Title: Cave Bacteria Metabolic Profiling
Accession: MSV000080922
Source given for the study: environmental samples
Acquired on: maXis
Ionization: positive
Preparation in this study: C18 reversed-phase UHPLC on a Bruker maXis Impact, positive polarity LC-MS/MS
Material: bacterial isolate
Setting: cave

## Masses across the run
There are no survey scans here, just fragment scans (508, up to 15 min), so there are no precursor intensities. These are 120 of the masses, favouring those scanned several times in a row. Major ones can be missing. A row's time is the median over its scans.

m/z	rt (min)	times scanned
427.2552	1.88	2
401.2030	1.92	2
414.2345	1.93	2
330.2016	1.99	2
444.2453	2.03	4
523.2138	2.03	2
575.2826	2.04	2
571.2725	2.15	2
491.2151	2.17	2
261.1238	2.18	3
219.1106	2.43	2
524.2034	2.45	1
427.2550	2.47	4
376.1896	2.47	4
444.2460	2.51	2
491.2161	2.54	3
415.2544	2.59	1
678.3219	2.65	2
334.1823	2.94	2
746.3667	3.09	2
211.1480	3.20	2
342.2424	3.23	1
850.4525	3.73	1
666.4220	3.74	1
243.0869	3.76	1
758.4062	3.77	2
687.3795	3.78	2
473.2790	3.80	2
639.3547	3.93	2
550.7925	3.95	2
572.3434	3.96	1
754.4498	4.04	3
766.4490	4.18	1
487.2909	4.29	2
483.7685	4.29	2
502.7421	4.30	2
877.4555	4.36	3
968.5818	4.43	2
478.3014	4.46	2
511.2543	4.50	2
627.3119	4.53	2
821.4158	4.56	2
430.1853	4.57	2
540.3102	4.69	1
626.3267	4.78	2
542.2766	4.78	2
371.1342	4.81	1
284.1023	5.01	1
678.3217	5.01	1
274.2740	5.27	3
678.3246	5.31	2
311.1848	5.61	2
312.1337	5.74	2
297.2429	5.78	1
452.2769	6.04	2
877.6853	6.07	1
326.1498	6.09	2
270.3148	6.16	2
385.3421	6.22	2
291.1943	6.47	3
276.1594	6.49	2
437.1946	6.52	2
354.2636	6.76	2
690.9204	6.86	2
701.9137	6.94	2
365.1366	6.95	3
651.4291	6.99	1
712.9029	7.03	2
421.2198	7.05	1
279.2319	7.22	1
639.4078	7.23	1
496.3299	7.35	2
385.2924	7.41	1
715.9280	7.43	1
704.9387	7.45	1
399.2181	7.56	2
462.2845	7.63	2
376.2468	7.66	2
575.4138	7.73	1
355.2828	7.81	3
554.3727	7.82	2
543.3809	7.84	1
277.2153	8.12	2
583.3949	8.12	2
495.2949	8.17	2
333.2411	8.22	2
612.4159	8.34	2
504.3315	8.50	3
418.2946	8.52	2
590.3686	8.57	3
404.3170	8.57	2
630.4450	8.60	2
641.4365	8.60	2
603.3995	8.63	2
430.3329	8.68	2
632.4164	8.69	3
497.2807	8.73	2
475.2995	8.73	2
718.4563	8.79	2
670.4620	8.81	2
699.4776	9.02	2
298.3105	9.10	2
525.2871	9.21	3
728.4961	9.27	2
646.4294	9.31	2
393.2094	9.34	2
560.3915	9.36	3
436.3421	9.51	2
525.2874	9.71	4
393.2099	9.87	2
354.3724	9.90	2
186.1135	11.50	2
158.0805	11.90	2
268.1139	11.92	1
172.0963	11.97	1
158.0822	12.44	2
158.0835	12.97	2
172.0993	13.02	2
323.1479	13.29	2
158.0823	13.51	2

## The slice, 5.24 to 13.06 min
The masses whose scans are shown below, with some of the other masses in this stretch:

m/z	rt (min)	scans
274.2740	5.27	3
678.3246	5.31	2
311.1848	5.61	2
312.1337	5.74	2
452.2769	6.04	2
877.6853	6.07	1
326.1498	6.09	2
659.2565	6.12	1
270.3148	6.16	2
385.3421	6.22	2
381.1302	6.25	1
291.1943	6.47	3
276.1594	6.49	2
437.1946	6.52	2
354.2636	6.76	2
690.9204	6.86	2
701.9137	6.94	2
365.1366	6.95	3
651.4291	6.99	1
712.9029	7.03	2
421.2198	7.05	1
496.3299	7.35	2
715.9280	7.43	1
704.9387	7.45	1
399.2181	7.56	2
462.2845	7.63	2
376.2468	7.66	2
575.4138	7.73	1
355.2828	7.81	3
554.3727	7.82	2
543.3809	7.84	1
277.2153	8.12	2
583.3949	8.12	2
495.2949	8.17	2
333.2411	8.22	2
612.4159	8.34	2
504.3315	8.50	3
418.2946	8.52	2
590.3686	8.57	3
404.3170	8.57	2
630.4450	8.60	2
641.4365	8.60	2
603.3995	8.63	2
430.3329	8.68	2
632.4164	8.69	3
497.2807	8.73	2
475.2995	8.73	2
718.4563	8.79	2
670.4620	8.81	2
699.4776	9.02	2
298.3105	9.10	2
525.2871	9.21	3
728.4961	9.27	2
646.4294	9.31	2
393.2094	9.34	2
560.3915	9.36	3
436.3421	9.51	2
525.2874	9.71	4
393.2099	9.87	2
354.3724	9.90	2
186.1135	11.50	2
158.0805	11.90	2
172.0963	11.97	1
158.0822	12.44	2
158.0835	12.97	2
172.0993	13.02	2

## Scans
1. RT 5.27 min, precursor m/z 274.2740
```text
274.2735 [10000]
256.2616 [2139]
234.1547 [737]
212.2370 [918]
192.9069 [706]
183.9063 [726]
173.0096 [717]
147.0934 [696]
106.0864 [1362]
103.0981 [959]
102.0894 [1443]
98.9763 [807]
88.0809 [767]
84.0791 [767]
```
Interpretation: Tentative composition C16H36NO2+.

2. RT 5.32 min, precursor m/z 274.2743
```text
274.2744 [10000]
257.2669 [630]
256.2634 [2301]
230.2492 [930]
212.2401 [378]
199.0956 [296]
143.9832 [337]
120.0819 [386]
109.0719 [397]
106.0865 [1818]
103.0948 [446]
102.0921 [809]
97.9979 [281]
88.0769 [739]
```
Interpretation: Tentative composition C16H36NO2+.

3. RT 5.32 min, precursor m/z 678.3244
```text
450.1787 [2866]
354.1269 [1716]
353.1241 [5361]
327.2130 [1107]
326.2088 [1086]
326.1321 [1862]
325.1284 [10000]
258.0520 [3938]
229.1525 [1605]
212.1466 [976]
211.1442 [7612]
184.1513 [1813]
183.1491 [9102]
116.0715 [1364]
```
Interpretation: By mass alone: 116.0715 C5H10NO2+. No confident formula. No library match.

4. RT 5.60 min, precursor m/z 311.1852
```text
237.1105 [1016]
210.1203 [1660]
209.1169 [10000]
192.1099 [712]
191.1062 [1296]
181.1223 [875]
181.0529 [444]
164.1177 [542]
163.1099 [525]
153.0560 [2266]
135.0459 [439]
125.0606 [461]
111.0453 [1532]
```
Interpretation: Likely formula C17H26O5 ([M+H]+, ion C17H27O5+). Confidence 0.86.
Peaks: m/z 237.1105 C13H17O4+ loss of C4H10O; m/z 209.1169 C12H17O3+; m/z 191.1062 C12H15O2+; m/z 181.1223 C11H17O2+; m/z 163.1099 C11H15O+; m/z 153.0560 C8H9O3+; m/z 135.0459 C8H7O2+; m/z 125.0606 C7H9O2+; m/z 111.0453 C6H7O2+

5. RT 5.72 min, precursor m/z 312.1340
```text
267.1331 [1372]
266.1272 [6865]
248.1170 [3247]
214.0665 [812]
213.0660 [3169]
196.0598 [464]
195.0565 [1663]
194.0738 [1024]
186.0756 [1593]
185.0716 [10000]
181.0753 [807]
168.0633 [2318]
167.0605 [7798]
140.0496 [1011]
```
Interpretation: [M+H]+ of C17H17N3O3; best candidate, uncertain: CC(C)C(NC(=O)c1cc2c(cn1)[nH]c1ccccc12)C(=O)O. Confidence 0.57.
Peaks: m/z 266.1272 C16H16N3O+ loss of CH2O2; m/z 248.1170 C16H14N3+ loss of CH2O2 + H2O; m/z 213.0660 C12H9N2O2+ loss of C5H9NO; m/z 195.0565 C12H7N2O+; m/z 185.0716 C11H9N2O+; m/z 181.0753 C12H9N2+; m/z 167.0605 C11H7N2+; m/z 140.0496 C10H6N+
Ranked candidates for C17H17N3O3 [M+H]+: CC(C)C(NC(=O)c1cc2c(cn1)[nH]c1ccccc12)C(=O)O (0.57); CC(C)C(NC(=O)c1nccc2c1[nH]c1ccccc12)C(=O)O (in silico) (0.05); something else (0.38)

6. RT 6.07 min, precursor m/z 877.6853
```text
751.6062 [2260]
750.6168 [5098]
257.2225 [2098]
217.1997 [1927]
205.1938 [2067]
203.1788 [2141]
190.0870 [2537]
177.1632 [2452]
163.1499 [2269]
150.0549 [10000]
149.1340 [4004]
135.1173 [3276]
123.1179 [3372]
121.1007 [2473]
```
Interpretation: By mass alone: 163.1499 C12H19+, 149.1340 C11H17+, 123.1179 C9H15+. No confident formula. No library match.

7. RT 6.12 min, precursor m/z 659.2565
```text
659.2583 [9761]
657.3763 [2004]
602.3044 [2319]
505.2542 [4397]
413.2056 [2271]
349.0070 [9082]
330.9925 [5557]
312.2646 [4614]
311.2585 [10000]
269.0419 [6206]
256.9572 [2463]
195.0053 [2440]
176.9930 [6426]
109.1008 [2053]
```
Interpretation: No confident formula. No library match.

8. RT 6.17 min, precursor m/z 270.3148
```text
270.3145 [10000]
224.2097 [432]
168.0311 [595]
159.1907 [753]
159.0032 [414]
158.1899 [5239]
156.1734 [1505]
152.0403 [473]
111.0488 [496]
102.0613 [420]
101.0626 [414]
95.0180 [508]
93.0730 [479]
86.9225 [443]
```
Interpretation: Tentative composition C18H40N+. Confidence 0.88. Class: Organonitrogen compounds.
Peaks: m/z 270.3145 C18H40N+ precursor; m/z 158.1899 C10H24N+; m/z 156.1734 C10H22N+

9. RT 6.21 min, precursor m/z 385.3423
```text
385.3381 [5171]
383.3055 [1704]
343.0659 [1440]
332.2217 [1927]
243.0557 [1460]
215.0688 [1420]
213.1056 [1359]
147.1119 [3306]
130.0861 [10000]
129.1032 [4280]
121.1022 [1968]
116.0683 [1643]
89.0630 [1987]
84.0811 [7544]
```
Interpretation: Tentative composition C22H45N2O3+. Confidence 0.90. Class: Carboxylic acids and derivatives.
Peaks: m/z 147.1119 C6H15N2O2+; m/z 130.0861 C6H12NO2+; m/z 129.1032 C6H13N2O+; m/z 121.1022 C9H13+; m/z 84.0811 C5H10N+
Ranked candidates for C22H44N2O3 [M+H]+: Lys-C16:0, CCCCCCCCCCCCCCCC(=O)NC(CCCCN)C(=O)O (0.14); 2-amino-6-(hexadecanoylamino)hexanoic acid, CCCCCCCCCCCCCCCC(=O)NCCCCC(N)C(=O)O (0.12); something else (0.74)

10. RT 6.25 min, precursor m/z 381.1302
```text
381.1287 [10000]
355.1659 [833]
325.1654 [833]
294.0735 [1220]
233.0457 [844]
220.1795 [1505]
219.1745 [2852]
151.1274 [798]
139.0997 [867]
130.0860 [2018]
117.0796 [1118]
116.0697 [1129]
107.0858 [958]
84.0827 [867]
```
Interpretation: By mass alone: 116.0697 C5H10NO2+, 84.0827 C5H10N+. Commonly read as 84.0827 (lysine or pipecolate immonium), though other structures fit. No confident formula. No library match.

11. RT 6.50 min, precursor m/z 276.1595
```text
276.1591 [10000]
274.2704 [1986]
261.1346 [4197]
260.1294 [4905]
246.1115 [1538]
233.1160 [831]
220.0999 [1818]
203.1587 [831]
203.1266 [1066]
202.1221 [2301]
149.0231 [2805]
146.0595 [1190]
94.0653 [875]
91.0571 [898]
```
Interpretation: Tentative composition C16H22NO3+. Confidence 0.56.
Peaks: m/z 276.1591 C16H22NO3+ precursor; m/z 260.1294 C15H18NO3+ loss of CH4; m/z 246.1115 C14H16NO3+ loss of C2H6; m/z 233.1160 C14H17O3+ loss of C2H5N; m/z 202.1221 C13H16NO+ loss of C3H6O2; m/z 149.0231 C8H5O3+; m/z 146.0595 C9H8NO+; m/z 94.0653 C6H8N+

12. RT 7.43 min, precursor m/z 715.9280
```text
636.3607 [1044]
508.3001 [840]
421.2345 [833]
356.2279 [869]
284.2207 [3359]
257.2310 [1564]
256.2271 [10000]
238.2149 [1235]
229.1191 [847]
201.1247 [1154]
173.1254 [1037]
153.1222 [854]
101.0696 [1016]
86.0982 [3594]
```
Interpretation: By mass alone: 101.0696 C4H9N2O+, 86.0982 C5H12N+. Commonly read as 86.0982 (leucine or isoleucine immonium), though other structures fit. No confident formula. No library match.

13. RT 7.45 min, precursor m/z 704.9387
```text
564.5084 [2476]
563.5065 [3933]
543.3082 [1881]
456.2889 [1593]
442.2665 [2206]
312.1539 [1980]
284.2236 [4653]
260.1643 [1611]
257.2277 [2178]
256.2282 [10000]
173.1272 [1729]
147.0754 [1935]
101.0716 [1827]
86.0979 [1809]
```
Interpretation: By mass alone: 101.0716 C4H9N2O+, 86.0979 C5H12N+. Commonly read as 86.0979 (leucine or isoleucine immonium), though other structures fit. No confident formula. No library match.

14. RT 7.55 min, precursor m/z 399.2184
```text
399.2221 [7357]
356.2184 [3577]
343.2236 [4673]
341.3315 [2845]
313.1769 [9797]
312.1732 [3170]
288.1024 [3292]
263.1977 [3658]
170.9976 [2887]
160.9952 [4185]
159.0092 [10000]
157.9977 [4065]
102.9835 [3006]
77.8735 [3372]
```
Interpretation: Tentative composition C24H31O5+. This scan alone may not settle the call.

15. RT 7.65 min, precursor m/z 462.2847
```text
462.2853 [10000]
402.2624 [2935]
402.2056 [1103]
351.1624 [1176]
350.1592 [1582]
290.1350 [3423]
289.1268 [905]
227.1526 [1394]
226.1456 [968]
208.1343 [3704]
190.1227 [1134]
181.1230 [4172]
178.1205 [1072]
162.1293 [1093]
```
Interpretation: Neutral losses: C2H4O2 to 402.2624. No confident formula. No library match.

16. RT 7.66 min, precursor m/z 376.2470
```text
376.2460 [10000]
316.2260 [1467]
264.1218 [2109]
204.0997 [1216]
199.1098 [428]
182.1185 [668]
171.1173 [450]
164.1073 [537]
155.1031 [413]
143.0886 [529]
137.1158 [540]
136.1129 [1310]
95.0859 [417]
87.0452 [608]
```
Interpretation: Tentative composition C20H35NNaO4+. This scan alone may not settle the call. Confidence 0.78.
Peaks: m/z 376.2460 C20H35NNaO4+ precursor; m/z 316.2260 C18H31NNaO2+ loss of C2H4O2; m/z 264.1218 C12H19NNaO4+; m/z 182.1185 C10H16NO2+; m/z 171.1173 C13H15+; m/z 164.1073 C10H14NO+; m/z 155.1031 C7H16NaO2+; m/z 136.1129 C9H14N+; m/z 95.0859 C7H11+; m/z 87.0452 C4H7O2+

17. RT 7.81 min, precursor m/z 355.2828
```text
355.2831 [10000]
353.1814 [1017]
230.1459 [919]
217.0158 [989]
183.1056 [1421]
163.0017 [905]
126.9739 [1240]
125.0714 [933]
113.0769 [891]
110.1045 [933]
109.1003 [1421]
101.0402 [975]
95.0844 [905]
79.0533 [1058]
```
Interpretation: Tentative composition C21H39O4+. Another ion of the same compound would help confirm this.

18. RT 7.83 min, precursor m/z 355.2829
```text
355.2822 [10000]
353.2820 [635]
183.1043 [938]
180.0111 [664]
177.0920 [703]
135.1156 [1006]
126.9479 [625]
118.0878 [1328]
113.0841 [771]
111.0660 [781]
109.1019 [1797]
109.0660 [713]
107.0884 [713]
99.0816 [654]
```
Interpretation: Tentative composition C21H39O4+. Another ion of the same compound would help confirm this.

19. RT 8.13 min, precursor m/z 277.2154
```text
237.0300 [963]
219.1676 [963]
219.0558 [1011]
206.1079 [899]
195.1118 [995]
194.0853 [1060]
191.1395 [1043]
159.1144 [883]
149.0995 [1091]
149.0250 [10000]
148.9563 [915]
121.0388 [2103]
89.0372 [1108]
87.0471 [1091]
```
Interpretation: Tentative composition C16H30NaO2+. Another ion of the same compound would help confirm this. Some main peaks are unassigned, so the spectrum may be mixed.

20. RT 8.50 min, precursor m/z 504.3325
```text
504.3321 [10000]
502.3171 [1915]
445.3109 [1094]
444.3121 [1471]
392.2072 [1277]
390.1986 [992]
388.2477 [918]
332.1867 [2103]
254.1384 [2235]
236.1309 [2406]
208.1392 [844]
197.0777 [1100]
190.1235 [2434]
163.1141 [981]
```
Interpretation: Likely formula C27H47NO6 ([M+Na]+, ion C27H47NNaO6+). This scan alone may not settle the call. Confidence 0.83.
Peaks: m/z 504.3321 C27H47NNaO6+ precursor; m/z 392.2072 C19H31NNaO6+; m/z 388.2477 C21H35NNaO4+; m/z 332.1867 C17H27NNaO4+; m/z 236.1309 C13H18NO3+; m/z 197.0777 C8H14NaO4+; m/z 190.1235 C12H16NO+

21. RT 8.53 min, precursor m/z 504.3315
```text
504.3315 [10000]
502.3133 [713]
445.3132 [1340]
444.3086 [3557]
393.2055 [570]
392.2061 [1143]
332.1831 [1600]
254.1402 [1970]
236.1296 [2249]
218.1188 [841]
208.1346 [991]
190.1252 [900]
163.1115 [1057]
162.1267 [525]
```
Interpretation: Tentative composition C27H47NNaO6+. Confidence 0.61.
Peaks: m/z 504.3315 C27H47NNaO6+ precursor; m/z 444.3086 C25H43NNaO4+ loss of C2H4O2; m/z 392.2061 C19H31NNaO6+; m/z 332.1831 C17H27NNaO4+; m/z 254.1402 C13H20NO4+; m/z 236.1296 C13H18NO3+; m/z 218.1188 C13H16NO2+; m/z 208.1346 C12H18NO2+; m/z 163.1115 C11H15O+

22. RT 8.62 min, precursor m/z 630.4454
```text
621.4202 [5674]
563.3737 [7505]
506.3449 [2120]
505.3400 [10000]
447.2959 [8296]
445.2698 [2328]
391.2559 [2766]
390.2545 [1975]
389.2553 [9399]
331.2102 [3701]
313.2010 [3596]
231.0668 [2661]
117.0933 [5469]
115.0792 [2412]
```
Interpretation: No confident formula. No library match.

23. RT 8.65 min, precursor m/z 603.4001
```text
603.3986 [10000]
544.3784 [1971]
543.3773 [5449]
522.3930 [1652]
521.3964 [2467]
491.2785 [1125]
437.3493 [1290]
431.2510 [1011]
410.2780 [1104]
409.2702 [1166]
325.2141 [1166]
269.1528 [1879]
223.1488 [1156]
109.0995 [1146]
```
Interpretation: Neutral losses: C2H4O2 to 543.3773. Candidate ion formulas, none certain: C34H55N2O7+ 0.09. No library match.

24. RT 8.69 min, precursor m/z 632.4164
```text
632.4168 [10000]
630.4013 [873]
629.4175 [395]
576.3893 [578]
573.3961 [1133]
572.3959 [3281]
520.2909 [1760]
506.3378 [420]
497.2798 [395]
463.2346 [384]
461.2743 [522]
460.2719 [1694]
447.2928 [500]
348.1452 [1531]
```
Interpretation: Tentative composition C34H59NNaO8+. This scan alone may not settle the call. Confidence 0.72.
Peaks: m/z 632.4168 C34H59NNaO8+ precursor; m/z 520.2909 C26H43NNaO8+; m/z 463.2346 C23H36NaO8+; m/z 460.2719 C24H39NNaO6+; m/z 348.1452 C16H23NNaO6+

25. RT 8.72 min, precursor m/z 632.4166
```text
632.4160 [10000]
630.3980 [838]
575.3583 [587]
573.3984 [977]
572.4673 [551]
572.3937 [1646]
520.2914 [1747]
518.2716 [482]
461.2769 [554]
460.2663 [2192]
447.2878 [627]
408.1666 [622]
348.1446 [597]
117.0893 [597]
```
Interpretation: Tentative composition C34H59NNaO8+. This scan alone may not settle the call. Confidence 0.73.
Peaks: m/z 632.4160 C34H59NNaO8+ precursor; m/z 575.3583 C31H52NaO8+ loss of C3H7N; m/z 572.3937 C32H55NNaO6+ loss of C2H4O2; m/z 520.2914 C26H43NNaO8+; m/z 518.2716 C26H41NNaO8+; m/z 460.2663 C24H39NNaO6+; m/z 447.2878 C21H44NaO8+; m/z 408.1666 C18H27NNaO8+; m/z 348.1446 C16H23NNaO6+; m/z 117.0893 C6H13O2+

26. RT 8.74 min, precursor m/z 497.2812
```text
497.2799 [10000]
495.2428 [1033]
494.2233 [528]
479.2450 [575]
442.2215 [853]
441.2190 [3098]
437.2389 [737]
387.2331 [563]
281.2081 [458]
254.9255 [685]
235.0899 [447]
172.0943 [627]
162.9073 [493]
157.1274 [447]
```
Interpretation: Tentative composition C28H43NaO4P+. Another ion of the same compound would help confirm this.

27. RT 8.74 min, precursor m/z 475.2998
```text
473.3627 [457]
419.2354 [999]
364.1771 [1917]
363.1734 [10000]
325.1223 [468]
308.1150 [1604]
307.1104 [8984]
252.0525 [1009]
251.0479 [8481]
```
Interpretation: Likely formula C28H43O4P ([M+H]+, ion C28H44O4P+). Confidence 0.88. Class: Organic phosphoric acids and derivatives.
Peaks: m/z 419.2354 C24H36O4P+ loss of C4H8; m/z 363.1734 C20H28O4P+; m/z 307.1104 C16H20O4P+

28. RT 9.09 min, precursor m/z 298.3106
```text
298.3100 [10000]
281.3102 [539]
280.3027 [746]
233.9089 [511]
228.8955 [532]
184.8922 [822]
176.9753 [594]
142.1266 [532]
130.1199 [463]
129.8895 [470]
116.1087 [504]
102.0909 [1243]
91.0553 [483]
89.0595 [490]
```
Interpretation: Tentative composition C19H40NO+.

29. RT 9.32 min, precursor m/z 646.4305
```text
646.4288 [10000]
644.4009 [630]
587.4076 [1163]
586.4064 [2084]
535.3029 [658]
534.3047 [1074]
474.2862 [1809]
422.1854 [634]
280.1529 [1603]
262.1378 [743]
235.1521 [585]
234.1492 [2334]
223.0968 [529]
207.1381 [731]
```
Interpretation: Tentative composition C35H61NNaO8+. This scan alone may not settle the call. Confidence 0.74.
Peaks: m/z 646.4288 C35H61NNaO8+ precursor; m/z 586.4064 C33H57NNaO6+ loss of C2H4O2; m/z 534.3047 C27H45NNaO8+; m/z 474.2862 C25H41NNaO6+

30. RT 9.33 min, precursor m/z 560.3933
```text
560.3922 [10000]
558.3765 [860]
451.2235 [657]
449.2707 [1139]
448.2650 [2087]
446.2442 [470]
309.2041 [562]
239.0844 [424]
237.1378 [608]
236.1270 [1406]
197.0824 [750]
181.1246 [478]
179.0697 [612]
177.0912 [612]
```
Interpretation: Tentative composition C31H55NNaO6+. This scan alone may not settle the call. Confidence 0.70.
Peaks: m/z 560.3922 C31H55NNaO6+ precursor; m/z 448.2650 C23H39NNaO6+; m/z 197.0824 C10H13O4+; m/z 177.0912 C11H13O2+

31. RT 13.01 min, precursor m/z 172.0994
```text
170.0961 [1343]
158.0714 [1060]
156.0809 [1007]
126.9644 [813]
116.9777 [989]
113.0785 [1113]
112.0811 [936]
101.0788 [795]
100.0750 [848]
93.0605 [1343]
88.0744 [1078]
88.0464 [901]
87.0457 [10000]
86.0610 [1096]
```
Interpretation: By mass alone: 87.0457 C4H7O2+, 86.0610 C4H8NO+. No confident formula. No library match.

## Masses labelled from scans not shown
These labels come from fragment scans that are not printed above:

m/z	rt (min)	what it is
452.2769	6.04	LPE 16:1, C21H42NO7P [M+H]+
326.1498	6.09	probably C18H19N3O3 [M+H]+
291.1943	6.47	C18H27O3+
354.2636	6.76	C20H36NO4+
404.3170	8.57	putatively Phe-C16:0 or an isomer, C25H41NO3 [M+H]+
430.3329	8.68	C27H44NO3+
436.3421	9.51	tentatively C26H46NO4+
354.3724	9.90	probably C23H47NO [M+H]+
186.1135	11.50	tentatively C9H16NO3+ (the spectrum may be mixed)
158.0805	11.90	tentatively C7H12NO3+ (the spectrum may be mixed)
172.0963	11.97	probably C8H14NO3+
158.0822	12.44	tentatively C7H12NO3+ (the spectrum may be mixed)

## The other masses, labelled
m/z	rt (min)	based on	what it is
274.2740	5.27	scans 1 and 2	tentatively C16H36NO2+
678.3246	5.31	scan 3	unknown
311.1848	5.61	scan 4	probably C17H26O5 [M+H]+
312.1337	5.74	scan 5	tentatively CC(C)C(NC(=O)c1cc2c(cn1)[nH]c1ccccc12)C(=O)O, C17H17N3O3 [M+H]+
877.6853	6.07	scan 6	unknown
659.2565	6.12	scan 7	unknown
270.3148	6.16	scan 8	tentatively C18H40N+
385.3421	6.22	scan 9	tentatively C22H45N2O3+
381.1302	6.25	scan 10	unknown
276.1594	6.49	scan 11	tentatively C16H22NO3+
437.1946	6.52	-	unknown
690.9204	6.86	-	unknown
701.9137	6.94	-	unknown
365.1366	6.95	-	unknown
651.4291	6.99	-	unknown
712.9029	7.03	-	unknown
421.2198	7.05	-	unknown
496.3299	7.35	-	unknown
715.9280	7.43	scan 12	unknown
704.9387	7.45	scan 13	unknown
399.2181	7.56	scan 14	tentatively C24H31O5+
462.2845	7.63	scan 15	unknown
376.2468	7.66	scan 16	tentatively C20H35NNaO4+
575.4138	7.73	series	probably a PEG-type polymer or detergent, in a series with steps of C2H4O
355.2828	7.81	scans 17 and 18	tentatively C21H39O4+
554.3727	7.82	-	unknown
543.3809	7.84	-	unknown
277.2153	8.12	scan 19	tentatively C16H30NaO2+ (the spectrum may be mixed)
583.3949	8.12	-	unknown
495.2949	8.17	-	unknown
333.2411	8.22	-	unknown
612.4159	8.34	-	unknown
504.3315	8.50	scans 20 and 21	probably C27H47NO6 [M+Na]+
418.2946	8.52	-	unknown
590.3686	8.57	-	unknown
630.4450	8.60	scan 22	unknown
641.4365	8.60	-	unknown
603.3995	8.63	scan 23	unknown
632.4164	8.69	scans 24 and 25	tentatively C34H59NNaO8+
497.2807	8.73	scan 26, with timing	probably [M+Na]+ of the molecule that gives 475.2995 (C28H43O4P)
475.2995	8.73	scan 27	probably C28H43O4P [M+H]+
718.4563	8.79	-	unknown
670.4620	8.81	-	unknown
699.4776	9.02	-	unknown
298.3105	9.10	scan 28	tentatively C19H40NO+
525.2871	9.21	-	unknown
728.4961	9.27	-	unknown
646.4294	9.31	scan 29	tentatively C35H61NNaO8+
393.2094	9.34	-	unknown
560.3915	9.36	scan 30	tentatively C31H55NNaO6+
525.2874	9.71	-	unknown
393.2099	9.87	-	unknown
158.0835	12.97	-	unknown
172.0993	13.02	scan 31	unknown

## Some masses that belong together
- At 8.73 min, 2 masses probably come from one molecule, C28H43O4P: 475.2995 [M+H]+ and 497.2807 [M+Na]+.